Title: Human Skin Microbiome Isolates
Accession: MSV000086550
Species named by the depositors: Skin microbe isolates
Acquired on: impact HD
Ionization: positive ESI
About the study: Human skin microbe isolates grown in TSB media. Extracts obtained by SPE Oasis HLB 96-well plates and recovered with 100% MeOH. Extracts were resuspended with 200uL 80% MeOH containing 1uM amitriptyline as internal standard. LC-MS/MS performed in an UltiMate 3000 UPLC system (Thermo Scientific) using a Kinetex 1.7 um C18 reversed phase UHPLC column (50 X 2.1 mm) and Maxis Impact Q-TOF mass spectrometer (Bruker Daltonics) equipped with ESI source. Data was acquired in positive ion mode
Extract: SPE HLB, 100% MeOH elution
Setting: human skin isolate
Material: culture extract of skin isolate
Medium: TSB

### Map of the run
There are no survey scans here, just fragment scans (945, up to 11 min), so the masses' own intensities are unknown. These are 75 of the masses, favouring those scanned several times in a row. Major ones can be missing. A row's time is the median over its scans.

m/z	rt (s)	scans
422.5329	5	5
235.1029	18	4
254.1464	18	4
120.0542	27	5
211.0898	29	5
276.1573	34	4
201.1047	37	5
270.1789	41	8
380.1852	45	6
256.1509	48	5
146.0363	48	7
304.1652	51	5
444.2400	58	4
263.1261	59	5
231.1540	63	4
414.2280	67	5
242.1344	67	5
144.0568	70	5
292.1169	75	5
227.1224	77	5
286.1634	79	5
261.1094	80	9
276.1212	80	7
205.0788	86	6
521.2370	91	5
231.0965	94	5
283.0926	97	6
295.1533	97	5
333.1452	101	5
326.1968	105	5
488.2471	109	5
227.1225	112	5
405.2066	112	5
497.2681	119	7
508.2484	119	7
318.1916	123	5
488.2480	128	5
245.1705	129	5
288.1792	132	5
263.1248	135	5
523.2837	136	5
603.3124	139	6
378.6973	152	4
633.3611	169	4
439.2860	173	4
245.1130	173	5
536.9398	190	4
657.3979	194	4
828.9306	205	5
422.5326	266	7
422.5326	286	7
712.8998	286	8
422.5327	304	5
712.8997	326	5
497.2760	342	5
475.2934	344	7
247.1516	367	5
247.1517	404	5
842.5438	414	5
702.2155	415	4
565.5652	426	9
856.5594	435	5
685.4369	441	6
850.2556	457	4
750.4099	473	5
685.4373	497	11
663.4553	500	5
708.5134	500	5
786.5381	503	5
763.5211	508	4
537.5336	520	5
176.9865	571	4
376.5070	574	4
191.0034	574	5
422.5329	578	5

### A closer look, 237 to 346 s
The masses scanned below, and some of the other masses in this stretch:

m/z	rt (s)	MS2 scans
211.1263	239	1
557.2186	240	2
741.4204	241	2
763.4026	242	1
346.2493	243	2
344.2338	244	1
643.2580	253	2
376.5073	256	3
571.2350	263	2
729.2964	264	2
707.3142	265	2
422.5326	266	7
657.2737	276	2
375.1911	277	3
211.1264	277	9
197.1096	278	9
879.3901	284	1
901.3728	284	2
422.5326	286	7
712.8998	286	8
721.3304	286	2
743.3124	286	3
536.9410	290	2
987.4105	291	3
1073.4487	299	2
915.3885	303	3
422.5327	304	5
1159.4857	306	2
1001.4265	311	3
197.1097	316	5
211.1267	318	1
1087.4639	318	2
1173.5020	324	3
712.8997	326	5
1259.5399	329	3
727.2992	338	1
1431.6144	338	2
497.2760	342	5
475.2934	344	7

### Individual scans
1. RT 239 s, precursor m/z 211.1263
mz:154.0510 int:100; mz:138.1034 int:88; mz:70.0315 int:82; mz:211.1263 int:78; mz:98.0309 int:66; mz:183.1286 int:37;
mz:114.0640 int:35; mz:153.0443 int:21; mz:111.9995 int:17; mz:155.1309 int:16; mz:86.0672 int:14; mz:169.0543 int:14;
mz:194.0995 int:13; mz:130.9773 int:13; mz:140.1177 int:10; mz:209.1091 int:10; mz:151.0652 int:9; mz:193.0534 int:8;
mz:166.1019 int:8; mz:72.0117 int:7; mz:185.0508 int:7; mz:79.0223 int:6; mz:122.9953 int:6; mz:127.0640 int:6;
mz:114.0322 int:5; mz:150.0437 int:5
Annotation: Neutral losses: NH3 to 194.0995.

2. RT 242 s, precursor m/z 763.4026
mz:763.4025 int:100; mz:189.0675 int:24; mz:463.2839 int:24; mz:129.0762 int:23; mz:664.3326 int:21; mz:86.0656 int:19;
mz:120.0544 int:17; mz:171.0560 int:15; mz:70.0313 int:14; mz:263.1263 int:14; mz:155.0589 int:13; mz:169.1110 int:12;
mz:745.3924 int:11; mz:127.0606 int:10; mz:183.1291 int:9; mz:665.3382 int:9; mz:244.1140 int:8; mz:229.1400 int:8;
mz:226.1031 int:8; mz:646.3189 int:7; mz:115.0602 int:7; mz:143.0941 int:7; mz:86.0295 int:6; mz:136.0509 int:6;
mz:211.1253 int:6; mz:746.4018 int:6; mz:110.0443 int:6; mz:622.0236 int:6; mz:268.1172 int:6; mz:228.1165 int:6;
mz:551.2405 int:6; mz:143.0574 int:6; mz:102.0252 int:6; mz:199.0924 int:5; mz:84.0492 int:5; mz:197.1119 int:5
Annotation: Neutral losses: H2O to 745.3924.

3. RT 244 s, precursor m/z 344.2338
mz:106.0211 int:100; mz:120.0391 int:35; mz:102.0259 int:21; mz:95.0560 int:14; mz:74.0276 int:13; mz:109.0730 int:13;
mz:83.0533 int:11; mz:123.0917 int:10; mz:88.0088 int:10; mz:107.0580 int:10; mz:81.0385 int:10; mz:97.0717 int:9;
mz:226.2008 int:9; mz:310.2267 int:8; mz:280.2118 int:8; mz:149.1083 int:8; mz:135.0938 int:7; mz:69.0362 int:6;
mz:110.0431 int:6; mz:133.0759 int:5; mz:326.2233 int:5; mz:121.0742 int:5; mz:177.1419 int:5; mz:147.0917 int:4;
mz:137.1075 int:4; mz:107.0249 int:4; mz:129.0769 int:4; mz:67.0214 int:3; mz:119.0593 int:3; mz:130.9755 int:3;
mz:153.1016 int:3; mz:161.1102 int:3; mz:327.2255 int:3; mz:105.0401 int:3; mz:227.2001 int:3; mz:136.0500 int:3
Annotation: Low-mass fragments fit 133.0759 C8H9N2+, 123.0917 C7H11N2+.

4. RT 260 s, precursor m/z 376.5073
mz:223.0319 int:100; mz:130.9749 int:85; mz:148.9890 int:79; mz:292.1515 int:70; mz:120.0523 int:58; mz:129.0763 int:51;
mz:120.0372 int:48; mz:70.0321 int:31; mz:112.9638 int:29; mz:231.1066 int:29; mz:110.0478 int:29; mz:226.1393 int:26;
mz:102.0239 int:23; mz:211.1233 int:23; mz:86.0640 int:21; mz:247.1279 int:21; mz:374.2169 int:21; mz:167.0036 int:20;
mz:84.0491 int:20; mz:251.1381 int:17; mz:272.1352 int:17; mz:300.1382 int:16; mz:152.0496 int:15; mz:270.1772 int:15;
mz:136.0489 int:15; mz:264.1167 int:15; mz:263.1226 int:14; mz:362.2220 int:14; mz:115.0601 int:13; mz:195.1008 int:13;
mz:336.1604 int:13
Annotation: Reads as inorganic or metal-containing ion. A better scan would help confirm this. (p = 0.78)

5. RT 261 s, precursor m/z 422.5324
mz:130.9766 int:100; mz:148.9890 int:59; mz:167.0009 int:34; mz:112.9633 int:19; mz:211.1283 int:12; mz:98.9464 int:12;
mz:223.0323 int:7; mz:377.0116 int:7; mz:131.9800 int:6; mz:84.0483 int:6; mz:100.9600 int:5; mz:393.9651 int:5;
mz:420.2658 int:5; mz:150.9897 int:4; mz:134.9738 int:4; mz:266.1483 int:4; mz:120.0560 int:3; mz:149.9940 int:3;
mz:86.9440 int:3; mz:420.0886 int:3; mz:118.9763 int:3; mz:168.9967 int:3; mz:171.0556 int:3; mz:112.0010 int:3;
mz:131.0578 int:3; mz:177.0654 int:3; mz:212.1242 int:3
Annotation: Reads as inorganic or metal-containing ion. (p = 0.80)

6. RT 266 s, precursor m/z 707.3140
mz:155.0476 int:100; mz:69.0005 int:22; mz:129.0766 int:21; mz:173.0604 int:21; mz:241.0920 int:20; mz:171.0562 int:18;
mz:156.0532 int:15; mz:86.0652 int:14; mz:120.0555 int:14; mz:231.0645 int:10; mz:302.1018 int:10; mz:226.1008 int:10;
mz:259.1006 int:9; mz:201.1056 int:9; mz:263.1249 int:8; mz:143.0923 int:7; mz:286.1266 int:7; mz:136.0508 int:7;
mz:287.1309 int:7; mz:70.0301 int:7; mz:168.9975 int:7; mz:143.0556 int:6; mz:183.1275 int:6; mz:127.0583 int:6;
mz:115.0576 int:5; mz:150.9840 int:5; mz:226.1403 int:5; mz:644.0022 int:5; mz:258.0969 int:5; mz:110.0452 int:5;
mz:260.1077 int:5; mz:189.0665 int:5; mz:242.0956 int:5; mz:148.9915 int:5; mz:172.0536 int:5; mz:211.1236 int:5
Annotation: Low-mass fragments fit 143.0923 C5H11N4O+.

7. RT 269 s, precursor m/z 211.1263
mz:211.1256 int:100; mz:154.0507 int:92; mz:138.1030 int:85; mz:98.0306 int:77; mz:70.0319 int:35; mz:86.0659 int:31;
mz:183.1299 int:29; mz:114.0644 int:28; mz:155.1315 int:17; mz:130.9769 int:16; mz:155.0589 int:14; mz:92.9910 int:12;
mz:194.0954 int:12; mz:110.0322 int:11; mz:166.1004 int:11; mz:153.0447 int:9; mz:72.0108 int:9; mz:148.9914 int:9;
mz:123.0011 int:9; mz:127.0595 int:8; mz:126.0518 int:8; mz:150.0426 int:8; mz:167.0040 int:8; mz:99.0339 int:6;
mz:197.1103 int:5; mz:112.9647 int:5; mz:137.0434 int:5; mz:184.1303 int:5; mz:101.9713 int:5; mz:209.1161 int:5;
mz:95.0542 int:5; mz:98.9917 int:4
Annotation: Neutral losses: CO to 183.1299.

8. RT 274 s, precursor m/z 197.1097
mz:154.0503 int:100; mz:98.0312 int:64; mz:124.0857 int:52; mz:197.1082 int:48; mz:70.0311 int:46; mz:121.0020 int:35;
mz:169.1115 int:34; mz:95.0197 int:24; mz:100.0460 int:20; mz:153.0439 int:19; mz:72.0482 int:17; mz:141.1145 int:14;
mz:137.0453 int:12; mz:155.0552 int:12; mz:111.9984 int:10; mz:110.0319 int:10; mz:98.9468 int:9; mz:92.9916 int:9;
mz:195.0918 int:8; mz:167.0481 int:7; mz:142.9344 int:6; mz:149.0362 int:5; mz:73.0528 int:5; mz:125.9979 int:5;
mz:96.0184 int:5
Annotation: Unknown.

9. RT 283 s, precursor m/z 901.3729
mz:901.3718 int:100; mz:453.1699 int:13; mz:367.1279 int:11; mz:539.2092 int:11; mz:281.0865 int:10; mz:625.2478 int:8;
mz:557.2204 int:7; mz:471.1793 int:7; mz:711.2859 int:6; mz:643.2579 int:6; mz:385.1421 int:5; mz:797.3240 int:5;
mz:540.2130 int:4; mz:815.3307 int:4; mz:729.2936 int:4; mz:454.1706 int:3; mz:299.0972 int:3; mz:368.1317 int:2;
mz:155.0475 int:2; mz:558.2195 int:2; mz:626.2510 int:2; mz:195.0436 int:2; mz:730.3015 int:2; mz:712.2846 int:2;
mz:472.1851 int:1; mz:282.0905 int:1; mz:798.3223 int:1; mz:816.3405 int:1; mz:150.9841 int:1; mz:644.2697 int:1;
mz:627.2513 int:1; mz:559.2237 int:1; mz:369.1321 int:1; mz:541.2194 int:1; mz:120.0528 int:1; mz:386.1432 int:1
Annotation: Likely CC(O)CC(=O)OC(C)CC(=O)OC(C)CC(=O)OC(C)CC(=O)OC(C)CC(=O)OC(C)CC(=O)OC(C)CC(=O)OC(C)CC(=O)OC(C)CC(=O)OC(C)CC(=O)O (C40H62O21, [M+Na]+). (p = 0.74).
Peaks:
  m/z 155.0475 C9H8NaO+
  m/z 195.0436 C13H7O2+
  m/z 281.0865 C10H17O9+
  m/z 299.0972 C10H19O10+
  m/z 453.1699 C29H25O5+
  m/z 539.2092 C24H36NaO12+
  m/z 557.2204 C24H38NaO13+
  m/z 729.2936 C32H50NaO17+ loss of C8H12O4
  m/z 730.3015 C32H51NaO17+•
  m/z 797.3240 C38H53O18+
  m/z 901.3718 precursor
Structure candidates for C40H62O21 [M+Na]+, most likely first:
  CC(O)CC(=O)OC(C)CC(=O)OC(C)CC(=O)OC(C)CC(=O)OC(C)CC(=O)OC(C)CC(=O)OC(C)CC(=O)OC(C)CC(=O)OC(C)CC(=O)OC(C)CC(=O)O (0.74)
  none of these (0.26)

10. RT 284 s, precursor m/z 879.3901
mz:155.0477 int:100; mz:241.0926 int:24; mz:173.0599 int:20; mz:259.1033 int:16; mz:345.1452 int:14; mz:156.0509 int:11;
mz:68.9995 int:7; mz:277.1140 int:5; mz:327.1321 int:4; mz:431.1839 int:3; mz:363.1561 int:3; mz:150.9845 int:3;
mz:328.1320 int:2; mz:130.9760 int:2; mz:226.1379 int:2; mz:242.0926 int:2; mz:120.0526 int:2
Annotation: Comes out with scan 9, and the two masses fit one molecule, C40H62O21, as [M+Na]+ there and [M+H]+ here. That would make the ion C40H63O21+.

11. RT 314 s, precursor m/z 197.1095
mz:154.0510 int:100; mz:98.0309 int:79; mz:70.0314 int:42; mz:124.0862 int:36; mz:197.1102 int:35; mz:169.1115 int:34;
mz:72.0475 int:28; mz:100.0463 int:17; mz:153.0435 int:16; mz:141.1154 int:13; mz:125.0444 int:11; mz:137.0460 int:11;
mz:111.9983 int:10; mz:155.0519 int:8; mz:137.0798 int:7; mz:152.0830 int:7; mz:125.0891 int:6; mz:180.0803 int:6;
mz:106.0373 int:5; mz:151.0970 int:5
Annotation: Unknown.

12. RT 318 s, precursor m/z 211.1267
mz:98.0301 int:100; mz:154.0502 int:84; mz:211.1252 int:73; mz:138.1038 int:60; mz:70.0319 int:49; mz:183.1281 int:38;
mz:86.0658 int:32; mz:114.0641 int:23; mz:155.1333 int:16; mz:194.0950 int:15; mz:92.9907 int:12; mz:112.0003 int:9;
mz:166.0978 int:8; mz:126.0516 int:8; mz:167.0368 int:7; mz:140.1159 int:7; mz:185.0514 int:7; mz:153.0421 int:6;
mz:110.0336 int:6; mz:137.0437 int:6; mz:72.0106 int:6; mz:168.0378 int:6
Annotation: No confident match or formula.

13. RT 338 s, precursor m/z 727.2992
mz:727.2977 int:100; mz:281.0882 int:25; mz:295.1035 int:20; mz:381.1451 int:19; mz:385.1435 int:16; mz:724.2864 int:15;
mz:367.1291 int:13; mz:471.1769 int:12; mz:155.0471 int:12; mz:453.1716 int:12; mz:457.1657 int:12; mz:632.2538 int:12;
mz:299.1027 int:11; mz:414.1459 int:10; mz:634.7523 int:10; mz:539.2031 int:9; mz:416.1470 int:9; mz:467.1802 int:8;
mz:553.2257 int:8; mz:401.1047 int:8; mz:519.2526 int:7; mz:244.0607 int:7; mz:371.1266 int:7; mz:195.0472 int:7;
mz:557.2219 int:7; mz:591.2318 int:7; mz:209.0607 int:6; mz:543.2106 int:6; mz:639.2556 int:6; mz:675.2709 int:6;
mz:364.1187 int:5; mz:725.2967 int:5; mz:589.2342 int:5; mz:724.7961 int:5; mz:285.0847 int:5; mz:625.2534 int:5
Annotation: Tentative formulas, best first: C39H43N4O10+ 0.08.

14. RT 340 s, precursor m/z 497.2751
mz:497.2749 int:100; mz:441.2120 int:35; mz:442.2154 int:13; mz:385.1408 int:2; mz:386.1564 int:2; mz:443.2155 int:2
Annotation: Tentative composition C26H34N8NaO+. A better scan would help confirm this. (p = 0.78).
Peaks:
  m/z 441.2120 C22H26N8NaO+ loss of C4H8
  m/z 497.2749 precursor

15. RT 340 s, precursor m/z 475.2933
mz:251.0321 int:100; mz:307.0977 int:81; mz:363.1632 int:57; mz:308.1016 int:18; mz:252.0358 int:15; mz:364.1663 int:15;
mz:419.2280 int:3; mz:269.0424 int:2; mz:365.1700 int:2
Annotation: Tentative composition C26H35N8O+. Another ion of the same compound would help confirm this. Some main peaks are unassigned, so the spectrum may be mixed.

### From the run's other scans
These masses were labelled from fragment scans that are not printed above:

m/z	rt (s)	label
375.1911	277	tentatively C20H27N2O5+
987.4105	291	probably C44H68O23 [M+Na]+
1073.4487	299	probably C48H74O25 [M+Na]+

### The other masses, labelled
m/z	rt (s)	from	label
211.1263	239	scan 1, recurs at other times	unknown (perhaps background, or a peak's tail)
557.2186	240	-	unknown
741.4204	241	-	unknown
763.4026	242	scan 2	unknown
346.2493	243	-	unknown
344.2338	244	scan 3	unknown
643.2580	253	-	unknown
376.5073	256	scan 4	probably an inorganic or metal-containing ion
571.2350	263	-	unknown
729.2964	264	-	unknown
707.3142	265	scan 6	unknown
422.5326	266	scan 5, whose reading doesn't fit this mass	unknown
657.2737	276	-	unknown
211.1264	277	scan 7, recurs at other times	unknown (perhaps background, or a peak's tail)
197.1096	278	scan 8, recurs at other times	unknown (perhaps background, or a peak's tail)
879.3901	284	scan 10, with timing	probably [M+H]+ of the molecule that gives 901.3728 (C40H62O21)
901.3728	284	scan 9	likely CC(O)CC(=O)OC(C)CC(=O)OC(C)CC(=O)OC(C)CC(=O)OC(C)CC(=O)OC(C)CC(=O)OC(C)CC(=O)OC(C)CC(=O)OC(C)CC(=O)OC(C)CC(=O)O, C40H62O21 [M+Na]+
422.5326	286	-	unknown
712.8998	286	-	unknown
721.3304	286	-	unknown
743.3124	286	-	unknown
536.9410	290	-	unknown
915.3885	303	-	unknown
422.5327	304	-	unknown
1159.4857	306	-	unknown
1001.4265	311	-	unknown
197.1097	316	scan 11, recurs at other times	unknown (perhaps background, or a peak's tail)
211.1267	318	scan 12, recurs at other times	unknown (perhaps background, or a peak's tail)
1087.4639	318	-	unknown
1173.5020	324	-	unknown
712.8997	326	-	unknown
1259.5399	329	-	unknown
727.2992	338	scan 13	unknown
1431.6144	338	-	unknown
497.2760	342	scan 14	tentatively C26H34N8NaO+
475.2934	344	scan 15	tentatively C26H35N8O+ (the spectrum may be mixed)

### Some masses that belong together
- At 284 s, 2 masses probably come from one molecule, likely CC(O)CC(=O)OC(C)CC(=O)OC(C)CC(=O)OC(C)CC(=O)OC(C)CC(=O)OC(C)CC(=O)OC(C)CC(=O)OC(C)CC(=O)OC(C)CC(=O)OC(C)CC(=O)O (C40H62O21): 901.3728 [M+Na]+ and 879.3901 [M+H]+.